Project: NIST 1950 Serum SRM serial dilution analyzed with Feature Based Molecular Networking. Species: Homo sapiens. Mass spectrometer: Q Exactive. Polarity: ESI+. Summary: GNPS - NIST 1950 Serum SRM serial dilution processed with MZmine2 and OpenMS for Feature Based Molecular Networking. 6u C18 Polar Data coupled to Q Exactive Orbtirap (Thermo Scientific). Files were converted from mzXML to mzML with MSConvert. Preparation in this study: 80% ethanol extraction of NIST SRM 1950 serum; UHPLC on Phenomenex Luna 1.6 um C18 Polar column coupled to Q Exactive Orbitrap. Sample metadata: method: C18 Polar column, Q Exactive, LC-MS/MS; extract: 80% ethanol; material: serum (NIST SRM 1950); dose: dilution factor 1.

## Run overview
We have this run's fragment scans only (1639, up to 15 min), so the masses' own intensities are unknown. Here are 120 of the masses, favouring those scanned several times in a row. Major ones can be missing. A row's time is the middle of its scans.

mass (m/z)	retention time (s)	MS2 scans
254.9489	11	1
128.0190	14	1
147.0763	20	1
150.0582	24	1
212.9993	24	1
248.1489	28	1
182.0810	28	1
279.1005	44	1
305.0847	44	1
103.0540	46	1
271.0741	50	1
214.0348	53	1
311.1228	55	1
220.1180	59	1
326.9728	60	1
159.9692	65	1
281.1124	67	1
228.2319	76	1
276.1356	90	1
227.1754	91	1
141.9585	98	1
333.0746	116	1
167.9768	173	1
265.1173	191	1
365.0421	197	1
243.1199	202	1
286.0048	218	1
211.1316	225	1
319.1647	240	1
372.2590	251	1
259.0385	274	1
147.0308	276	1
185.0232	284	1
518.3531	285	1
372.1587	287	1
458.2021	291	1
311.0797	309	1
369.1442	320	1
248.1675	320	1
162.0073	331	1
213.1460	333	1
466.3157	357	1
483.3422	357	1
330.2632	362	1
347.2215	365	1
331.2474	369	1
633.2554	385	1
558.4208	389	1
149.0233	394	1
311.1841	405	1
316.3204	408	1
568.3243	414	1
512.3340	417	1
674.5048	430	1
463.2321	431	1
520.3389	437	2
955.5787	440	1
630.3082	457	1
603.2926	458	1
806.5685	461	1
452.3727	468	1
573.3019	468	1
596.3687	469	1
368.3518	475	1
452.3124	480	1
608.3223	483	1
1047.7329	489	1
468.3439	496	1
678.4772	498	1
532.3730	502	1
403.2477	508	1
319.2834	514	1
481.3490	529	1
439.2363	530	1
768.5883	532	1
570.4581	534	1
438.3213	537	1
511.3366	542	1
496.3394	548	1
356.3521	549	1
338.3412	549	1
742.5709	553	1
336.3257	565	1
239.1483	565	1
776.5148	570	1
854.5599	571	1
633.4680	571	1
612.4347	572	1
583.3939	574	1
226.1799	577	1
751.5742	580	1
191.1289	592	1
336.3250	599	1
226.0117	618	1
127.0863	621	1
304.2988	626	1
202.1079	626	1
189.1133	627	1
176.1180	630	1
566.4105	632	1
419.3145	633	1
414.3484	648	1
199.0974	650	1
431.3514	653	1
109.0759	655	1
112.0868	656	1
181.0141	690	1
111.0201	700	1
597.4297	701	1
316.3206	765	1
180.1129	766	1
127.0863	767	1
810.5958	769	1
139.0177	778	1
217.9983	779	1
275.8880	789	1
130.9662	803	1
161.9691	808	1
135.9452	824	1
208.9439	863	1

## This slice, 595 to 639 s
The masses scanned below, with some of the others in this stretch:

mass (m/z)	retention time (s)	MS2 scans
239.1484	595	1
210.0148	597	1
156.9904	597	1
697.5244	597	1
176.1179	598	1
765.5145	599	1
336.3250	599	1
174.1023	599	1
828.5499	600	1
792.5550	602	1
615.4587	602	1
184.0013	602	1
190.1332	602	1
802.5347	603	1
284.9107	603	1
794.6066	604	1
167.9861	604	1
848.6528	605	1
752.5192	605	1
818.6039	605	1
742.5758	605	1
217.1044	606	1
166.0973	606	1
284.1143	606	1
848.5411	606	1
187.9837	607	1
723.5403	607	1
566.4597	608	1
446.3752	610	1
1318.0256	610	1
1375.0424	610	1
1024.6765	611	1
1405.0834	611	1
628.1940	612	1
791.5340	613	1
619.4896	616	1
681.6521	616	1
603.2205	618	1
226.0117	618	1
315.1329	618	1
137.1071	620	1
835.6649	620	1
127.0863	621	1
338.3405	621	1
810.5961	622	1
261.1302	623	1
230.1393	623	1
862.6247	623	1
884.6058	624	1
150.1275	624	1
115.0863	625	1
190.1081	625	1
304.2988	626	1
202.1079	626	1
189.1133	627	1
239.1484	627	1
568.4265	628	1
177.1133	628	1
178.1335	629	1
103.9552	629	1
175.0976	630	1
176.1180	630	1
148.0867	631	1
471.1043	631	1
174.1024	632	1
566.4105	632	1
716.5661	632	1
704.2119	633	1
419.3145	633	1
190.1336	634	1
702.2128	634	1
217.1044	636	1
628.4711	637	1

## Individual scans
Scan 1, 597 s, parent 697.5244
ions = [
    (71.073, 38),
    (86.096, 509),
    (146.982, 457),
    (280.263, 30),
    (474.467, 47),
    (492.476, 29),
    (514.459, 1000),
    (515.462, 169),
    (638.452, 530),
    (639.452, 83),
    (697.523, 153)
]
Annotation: Lipid SM 32:1;O2 (C37H75N2O6P, [M+Na]+); chains and positions are not fixed.
Peaks:
  697.523: C37H75N2NaO6P+ precursor
  638.452: C34H66NNaO6P+
  514.459: C32H61NNaO2+
  474.467: C32H60NO+
  146.982: C2H5NaO4P+
  86.096: C5H12N+

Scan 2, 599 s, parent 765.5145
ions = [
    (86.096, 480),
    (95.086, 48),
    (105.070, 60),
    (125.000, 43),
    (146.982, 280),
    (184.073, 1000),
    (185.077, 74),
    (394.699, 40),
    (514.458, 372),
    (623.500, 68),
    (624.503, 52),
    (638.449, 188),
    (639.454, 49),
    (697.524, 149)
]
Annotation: Fragments with one fitting formula: 105.070 C8H9+, 86.096 C5H12N+.

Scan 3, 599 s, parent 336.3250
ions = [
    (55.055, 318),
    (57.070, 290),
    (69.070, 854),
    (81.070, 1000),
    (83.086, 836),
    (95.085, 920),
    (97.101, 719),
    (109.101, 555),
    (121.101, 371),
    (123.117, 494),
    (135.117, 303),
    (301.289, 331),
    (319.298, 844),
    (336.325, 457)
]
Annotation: Tentatively the lipid FA 22:2 amide (C22H41NO, [M+H]+).
Peaks:
  336.325: C22H42NO+ precursor
  319.298: C22H39O+
  301.289: C22H37+
  135.117: C10H15+
  123.117: C9H15+
  121.101: C9H13+
  109.101: C8H13+
  97.101: C7H13+
  95.085: C7H11+
  83.086: C6H11+
  81.070: C6H9+
  69.070: C5H9+
  57.070: C4H9+
  55.055: C4H7+

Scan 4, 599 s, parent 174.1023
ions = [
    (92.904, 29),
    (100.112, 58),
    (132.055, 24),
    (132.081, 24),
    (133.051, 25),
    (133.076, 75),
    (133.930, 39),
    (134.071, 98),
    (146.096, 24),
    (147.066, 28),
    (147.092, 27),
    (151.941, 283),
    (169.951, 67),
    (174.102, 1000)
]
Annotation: Tentative composition C10H12N3+. This spectrum alone may not be enough to confirm it.

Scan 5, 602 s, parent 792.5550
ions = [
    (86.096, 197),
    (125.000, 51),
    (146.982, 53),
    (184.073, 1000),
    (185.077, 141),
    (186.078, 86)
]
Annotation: Tentative composition C45H79NO8P+.
Peaks:
  184.073: C5H15NO4P+
  125.000: C2H6O4P+
  86.096: C5H12N+

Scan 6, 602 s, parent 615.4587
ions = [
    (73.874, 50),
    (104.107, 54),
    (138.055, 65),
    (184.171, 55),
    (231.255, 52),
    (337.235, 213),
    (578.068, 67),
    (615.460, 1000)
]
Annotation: Fragments with one fitting formula: 138.055 C7H8NO2+, 104.107 C5H14NO+. Possible markers: 104.107 (choline).

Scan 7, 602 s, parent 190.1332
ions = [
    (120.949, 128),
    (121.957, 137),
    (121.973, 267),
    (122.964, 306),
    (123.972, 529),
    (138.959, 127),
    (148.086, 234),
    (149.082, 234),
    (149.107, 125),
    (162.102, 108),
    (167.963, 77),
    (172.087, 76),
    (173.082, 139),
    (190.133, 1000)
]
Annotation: Precursor loses C2H4 to 162.102, C3H6 to 148.086. Fragments with one fitting formula: 162.102 C9H12N3+, 149.107 C9H13N2+, 148.086 C8H10N3+.

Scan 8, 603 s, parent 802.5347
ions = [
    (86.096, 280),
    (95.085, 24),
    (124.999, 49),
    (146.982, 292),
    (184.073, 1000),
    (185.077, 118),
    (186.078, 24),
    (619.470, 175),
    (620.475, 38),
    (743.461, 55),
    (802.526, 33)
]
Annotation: Tentative composition C44H78NNaO8P+. Class: Glycerophospholipids.
Peaks:
  802.526: C44H78NNaO8P+ precursor
  743.461: C41H69NaO8P+
  146.982: C2H5NaO4P+
  86.096: C5H12N+

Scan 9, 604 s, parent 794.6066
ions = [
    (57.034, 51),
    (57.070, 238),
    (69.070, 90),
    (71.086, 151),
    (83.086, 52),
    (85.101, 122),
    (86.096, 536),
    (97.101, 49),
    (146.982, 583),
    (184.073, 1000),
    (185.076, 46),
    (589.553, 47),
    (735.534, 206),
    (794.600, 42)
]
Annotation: Precursor loses C3H9N to 735.534. Fragments with one fitting formula: 86.096 C5H12N+, 85.101 C6H13+, 83.086 C6H11+, 71.086 C5H11+, 69.070 C5H9+, 57.070 C4H9+, 57.034 C3H5O+.

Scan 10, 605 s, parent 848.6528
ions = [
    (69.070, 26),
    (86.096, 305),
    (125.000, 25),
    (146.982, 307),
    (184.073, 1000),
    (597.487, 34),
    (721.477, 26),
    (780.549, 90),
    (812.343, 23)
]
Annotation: C50H91NO7P+; most likely C50H90NO7P as [M+H]+. No structure assigned.
Peaks:
  184.073: C5H15NO4P+
  86.096: C5H12N+

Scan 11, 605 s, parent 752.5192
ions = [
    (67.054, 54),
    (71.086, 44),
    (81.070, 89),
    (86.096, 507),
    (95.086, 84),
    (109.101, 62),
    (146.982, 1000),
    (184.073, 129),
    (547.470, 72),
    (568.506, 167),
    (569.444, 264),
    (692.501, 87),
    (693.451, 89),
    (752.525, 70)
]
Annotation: C40H76NNaO8P+; most likely C40H76NO8P as [M+Na]+. No structure assigned.
Peaks:
  752.525: C40H76NNaO8P+ precursor
  146.982: C2H5NaO4P+
  109.101: C8H13+
  95.086: C7H11+
  86.096: C5H12N+
  81.070: C6H9+
  71.086: C5H11+
  67.054: C5H7+

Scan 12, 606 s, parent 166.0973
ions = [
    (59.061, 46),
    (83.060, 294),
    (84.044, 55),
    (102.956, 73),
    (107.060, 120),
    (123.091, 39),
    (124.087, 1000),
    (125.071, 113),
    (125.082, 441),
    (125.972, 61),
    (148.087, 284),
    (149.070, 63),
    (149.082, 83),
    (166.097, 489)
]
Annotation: C8H12N3O+; most likely C8H11N3O as [M+H]+. No structure assigned.
Peaks:
  166.097: C8H12N3O+ precursor
  149.070: C8H9N2O+
  148.087: C8H10N3+
  125.071: C6H9N2O+
  124.087: C6H10N3+
  107.060: C6H7N2+
  84.044: C4H6NO+
  83.060: C4H7N2+
  59.061: C2H7N2+

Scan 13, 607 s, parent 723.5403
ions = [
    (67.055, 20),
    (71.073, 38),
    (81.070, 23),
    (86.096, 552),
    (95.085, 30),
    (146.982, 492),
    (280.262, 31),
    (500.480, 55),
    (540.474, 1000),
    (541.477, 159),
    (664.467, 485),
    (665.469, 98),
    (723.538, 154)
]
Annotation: The ion is C39H77N2NaO6P+.
Peaks:
  723.538: C39H77N2NaO6P+ precursor
  664.467: C36H68NNaO6P+
  540.474: C34H63NNaO2+
  500.480: C32H63NNaO+
  146.982: C2H5NaO4P+
  86.096: C5H12N+

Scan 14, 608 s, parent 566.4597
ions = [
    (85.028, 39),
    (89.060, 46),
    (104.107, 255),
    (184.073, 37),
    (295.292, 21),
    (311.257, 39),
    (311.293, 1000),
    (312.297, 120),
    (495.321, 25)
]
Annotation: Candidate ion formulas, none certain: C34H64NO3S+ 0.70. Top candidate: [M+H]+ of C34H63NO3S. Under C34H64NO3S+: assigned product ions: 311.293 C20H39O2+, 104.107 C5H14NO+.

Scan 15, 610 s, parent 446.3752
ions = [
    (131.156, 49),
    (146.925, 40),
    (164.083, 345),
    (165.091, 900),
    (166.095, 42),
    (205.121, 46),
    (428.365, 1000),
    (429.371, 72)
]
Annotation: Precursor loses H2O to 428.365. Candidate ion formulas, none certain: C27H48N3O2+ 0.45.

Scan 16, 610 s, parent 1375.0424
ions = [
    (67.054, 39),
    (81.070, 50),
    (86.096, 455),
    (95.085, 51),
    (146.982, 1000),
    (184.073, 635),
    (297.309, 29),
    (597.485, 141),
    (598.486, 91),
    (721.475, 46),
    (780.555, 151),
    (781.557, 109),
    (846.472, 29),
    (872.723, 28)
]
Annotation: Fragments with one fitting formula: 95.085 C7H11+, 86.096 C5H12N+.

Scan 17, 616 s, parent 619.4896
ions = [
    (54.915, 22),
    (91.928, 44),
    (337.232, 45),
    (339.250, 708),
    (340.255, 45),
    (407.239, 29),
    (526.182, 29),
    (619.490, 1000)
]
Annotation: Tentative composition C36H68NaO6+.
Peaks:
  619.490: C36H68NaO6+ precursor
  407.239: C21H36NaO6+
  339.250: C18H36NaO4+

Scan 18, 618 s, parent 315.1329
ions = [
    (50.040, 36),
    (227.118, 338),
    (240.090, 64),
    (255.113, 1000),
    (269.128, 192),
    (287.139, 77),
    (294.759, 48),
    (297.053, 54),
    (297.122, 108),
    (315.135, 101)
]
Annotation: C17H19N2O4+; most likely C17H18N2O4 as [M+H]+. No structure assigned.
Peaks:
  315.135: C17H19N2O4+ precursor
  297.122: C17H17N2O3+
  287.139: C16H19N2O3+
  269.128: C16H17N2O2+
  255.113: C15H15N2O2+
  227.118: C14H15N2O+

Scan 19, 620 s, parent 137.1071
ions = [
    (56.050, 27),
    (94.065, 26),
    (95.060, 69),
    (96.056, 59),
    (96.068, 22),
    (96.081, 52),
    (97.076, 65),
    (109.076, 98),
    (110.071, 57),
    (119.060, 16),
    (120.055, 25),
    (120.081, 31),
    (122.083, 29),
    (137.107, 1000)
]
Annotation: The ion is C8H13N2+.
Peaks:
  137.107: C8H13N2+ precursor
  122.083: C7H10N2+•
  120.081: C8H10N+
  109.076: C6H9N2+
  97.076: C5H9N2+
  96.081: C6H10N+
  95.060: C5H7N2+
  94.065: C6H8N+
  56.050: C3H6N+

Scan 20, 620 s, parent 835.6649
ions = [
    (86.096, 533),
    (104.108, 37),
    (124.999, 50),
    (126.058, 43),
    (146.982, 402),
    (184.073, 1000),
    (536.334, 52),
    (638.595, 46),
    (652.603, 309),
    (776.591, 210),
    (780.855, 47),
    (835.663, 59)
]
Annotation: Tentative composition C47H93N2NaO6P+.
Peaks:
  835.663: C47H93N2NaO6P+ precursor
  776.591: C44H84NNaO6P+
  652.603: C44H78NO2+
  146.982: C2H5NaO4P+
  86.096: C5H12N+

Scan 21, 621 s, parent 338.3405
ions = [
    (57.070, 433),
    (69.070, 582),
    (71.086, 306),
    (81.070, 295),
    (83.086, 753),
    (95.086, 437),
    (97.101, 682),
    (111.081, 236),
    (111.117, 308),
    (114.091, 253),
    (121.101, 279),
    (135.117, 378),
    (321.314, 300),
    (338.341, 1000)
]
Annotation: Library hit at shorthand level: FA 22:1 amide | C22H43NO | [M+H]+.
Peaks:
  338.341: C22H44NO+ precursor
  321.314: C22H41O+
  135.117: C10H15+
  121.101: C9H13+
  114.091: C6H12NO+
  111.117: C8H15+
  111.081: C7H11O+
  97.101: C7H13+
  95.086: C7H11+
  83.086: C6H11+
  81.070: C6H9+
  71.086: C5H11+
  69.070: C5H9+
  57.070: C4H9+

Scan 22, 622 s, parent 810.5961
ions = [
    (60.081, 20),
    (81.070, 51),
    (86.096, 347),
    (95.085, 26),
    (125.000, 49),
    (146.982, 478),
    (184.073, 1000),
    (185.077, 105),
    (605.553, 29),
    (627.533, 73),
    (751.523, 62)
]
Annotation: C46H85NO8P+; most likely C46H84NO8P as [M+H]+. No structure assigned.
Peaks:
  627.533: C41H71O4+
  184.073: C5H15NO4P+
  125.000: C2H6O4P+
  86.096: C5H12N+
  81.070: C6H9+

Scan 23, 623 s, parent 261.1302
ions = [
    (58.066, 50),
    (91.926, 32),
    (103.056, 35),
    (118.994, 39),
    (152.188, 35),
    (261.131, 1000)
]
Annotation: The ion is C10H22NaO6+. Another ion of the same compound would help confirm this.

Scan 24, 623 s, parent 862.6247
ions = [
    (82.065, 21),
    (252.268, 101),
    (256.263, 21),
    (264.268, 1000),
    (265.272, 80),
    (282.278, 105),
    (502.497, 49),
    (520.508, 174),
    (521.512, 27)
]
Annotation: C46H87NO13, seen as [M+H]+: Hex2Cer 18:1;O2/16:0.
Peaks:
  520.508: C34H66NO2+
  502.497: C34H64NO+
  282.278: C18H36NO+
  264.268: C18H34N+
  256.263: C16H34NO+
  252.268: C17H34N+
  82.065: C5H8N+

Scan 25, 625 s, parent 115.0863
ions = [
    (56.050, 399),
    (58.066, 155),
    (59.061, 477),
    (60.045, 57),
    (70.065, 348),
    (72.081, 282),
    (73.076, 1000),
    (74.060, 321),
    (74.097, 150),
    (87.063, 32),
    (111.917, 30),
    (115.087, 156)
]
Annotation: The ion is C5H11N2O+.
Peaks:
  115.087: C5H11N2O+ precursor
  74.060: C3H8NO+
  73.076: C3H9N2+
  72.081: C4H10N+
  70.065: C4H8N+
  60.045: C2H6NO+
  59.061: C2H7N2+
  58.066: C3H8N+
  56.050: C3H6N+

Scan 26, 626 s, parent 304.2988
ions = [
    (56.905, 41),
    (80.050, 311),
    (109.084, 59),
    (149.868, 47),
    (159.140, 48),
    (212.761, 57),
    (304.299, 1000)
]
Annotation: The ion is C21H38N+.
Peaks:
  304.299: C21H38N+ precursor
  80.050: C5H6N+

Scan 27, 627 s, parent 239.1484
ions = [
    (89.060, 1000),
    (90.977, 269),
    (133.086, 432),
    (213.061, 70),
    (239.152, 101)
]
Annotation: Tentatively pentaethylene glycol, OCCOCCOCCOCCOCCO (C10H22O6, [M+H]+).
Chance of each structure for C10H22O6 [M+H]+:
  0.65 pentaethylene glycol, OCCOCCOCCOCCOCCO
  0.35 something else
Peaks:
  133.086: C6H13O3+
  89.060: C4H9O2+

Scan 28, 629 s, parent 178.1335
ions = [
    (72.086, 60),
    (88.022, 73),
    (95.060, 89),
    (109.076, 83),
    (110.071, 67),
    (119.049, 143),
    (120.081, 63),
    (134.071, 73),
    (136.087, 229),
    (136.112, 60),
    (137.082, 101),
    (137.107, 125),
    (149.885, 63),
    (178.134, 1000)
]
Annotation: The ion is C10H16N3+.
Peaks:
  178.134: C10H16N3+ precursor
  137.107: C8H13N2+
  136.112: C9H14N+
  136.087: C7H10N3+
  134.071: C7H8N3+
  120.081: C8H10N+
  110.071: C5H8N3+
  109.076: C6H9N2+
  95.060: C5H7N2+

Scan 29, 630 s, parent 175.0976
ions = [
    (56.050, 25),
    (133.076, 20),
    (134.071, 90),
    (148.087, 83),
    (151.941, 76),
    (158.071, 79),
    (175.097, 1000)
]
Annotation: The ion is C9H11N4+.
Peaks:
  175.097: C9H11N4+ precursor
  158.071: C9H8N3+
  148.087: C8H10N3+
  134.071: C7H8N3+
  133.076: C8H9N2+
  56.050: C3H6N+

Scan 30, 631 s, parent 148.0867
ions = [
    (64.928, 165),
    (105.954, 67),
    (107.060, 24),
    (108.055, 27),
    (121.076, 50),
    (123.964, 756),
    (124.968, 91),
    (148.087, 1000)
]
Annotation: Tentative composition C8H10N3+. Possibly formed in the source.

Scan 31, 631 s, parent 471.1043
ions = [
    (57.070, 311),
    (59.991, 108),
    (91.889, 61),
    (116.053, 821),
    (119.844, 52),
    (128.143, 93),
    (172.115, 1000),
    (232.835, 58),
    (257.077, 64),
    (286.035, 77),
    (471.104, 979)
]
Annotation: Reads as aluminium adduct ion (AlC17H25O12Na+).

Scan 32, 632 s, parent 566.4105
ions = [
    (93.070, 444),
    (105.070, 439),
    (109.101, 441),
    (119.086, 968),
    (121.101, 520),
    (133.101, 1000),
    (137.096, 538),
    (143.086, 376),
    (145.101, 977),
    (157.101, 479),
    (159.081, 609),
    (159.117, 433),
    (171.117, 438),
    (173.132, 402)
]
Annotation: Fragments with one fitting formula: 173.132 C13H17+, 171.117 C13H15+, 159.117 C12H15+, 157.101 C12H13+, 145.101 C11H13+, 143.086 C11H11+, 137.096 C9H13O+, 133.101 C10H13+, 121.101 C9H13+, 119.086 C9H11+, 109.101 C8H13+, 105.070 C8H9+, 93.070 C7H9+. Candidate ion formulas, none certain: C38H52N3O+ 0.21.

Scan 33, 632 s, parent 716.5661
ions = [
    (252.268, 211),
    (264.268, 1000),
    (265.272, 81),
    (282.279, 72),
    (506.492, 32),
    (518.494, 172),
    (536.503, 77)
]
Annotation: Likely the lipid HexCer 34:1;O3 (C40H77NO9, [M+H]+).
Peaks:
  536.503: C34H66NO3+
  518.494: C34H64NO2+
  282.279: C18H36NO+
  264.268: C18H34N+
  252.268: C17H34N+

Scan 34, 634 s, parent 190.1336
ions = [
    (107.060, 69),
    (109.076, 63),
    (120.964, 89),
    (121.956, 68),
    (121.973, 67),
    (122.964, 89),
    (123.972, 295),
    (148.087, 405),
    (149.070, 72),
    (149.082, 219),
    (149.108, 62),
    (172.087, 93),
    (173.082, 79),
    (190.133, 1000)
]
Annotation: Precursor loses C3H6 to 148.087. Fragments with one fitting formula: 149.108 C9H13N2+, 148.087 C8H10N3+, 109.076 C6H9N2+, 107.060 C6H7N2+.

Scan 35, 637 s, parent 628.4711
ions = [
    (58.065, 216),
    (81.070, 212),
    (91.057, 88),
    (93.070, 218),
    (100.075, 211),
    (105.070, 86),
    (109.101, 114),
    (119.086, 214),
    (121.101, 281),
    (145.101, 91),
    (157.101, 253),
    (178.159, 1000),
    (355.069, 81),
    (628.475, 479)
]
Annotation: Fragments with one fitting formula: 157.101 C12H13+, 145.101 C11H13+, 121.101 C9H13+, 119.086 C9H11+, 109.101 C8H13+, 105.070 C8H9+, 100.075 C5H10NO+, 93.070 C7H9+, 81.070 C6H9+, 58.065 C3H8N+. Candidate ion formulas, none certain: C34H66N3O5S+ 0.49; C42H62NO3+ 0.38.

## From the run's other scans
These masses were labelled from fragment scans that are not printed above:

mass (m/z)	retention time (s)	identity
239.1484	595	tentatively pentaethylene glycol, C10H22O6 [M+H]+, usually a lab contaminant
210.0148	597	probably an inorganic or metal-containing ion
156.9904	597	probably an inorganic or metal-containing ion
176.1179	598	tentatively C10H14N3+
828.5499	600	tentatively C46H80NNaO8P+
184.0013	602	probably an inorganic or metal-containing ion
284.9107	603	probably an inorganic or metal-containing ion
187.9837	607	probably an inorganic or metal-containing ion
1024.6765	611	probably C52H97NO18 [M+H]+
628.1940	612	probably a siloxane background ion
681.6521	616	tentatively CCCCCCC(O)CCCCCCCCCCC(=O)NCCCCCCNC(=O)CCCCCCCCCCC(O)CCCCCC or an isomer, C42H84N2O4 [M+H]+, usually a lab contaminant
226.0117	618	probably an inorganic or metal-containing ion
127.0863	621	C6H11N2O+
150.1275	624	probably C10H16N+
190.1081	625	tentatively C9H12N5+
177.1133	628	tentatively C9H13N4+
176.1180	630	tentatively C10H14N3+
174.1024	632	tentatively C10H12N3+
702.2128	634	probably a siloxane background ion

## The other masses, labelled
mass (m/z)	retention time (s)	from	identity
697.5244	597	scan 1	SM 32:1;O2, C37H75N2O6P [M+Na]+
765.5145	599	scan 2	no label
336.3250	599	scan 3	tentatively FA 22:2 amide, C22H41NO [M+H]+, usually a lab contaminant
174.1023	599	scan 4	tentatively C10H12N3+
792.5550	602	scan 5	tentatively C45H79NO8P+
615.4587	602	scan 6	no label
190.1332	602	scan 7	no label
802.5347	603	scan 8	tentatively C44H78NNaO8P+
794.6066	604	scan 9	no label
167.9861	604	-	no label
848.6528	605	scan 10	probably C50H90NO7P [M+H]+
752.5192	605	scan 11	probably C40H76NO8P [M+Na]+
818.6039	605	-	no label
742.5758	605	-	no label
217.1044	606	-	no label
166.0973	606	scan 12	probably C8H11N3O [M+H]+
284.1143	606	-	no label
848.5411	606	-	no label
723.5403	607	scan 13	C39H77N2NaO6P+
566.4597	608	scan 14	no label
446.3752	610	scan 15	no label
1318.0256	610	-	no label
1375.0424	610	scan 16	no label
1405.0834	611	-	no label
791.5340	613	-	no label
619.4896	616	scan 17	tentatively C36H68NaO6+
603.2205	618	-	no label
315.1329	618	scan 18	probably C17H18N2O4 [M+H]+
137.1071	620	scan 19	C8H13N2+
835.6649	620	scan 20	tentatively C47H93N2NaO6P+
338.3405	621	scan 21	putatively FA 22:1 amide, C22H43NO [M+H]+, usually a lab contaminant
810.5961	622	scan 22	probably C46H84NO8P [M+H]+
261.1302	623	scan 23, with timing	probably [M+Na]+ of the molecule that gives 239.1484 (tentatively pentaethylene glycol), usually a lab contaminant
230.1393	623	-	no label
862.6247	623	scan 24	putatively Hex2Cer 18:1;O2/16:0, C46H87NO13 [M+H]+
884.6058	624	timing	probably [M+Na]+ of the molecule that gives 862.6247 (putatively Hex2Cer 18:1;O2/16:0)
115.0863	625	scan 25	C5H11N2O+
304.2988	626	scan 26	C21H38N+
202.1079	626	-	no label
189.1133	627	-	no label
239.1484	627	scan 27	tentatively pentaethylene glycol, C10H22O6 [M+H]+, usually a lab contaminant
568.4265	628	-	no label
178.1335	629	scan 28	C10H16N3+
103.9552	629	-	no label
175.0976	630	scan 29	C9H11N4+
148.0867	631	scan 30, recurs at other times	tentatively C8H10N3+ (perhaps background, or a peak's tail)
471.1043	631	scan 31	probably an aluminium adduct ion
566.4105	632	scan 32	no label
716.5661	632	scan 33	likely HexCer 34:1;O3, C40H77NO9 [M+H]+
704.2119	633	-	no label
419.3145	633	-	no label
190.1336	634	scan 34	no label
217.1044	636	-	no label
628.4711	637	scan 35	no label

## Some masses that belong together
- At 623 s, 2 masses probably come from one molecule, putatively Hex2Cer 18:1;O2/16:0 (C46H87NO13): 862.6247 [M+H]+ and 884.6058 [M+Na]+.
- At 627 s, 2 masses probably come from one molecule, tentatively pentaethylene glycol (C10H22O6), usually a lab contaminant: 239.1484 [M+H]+ and 261.1302 [M+Na]+.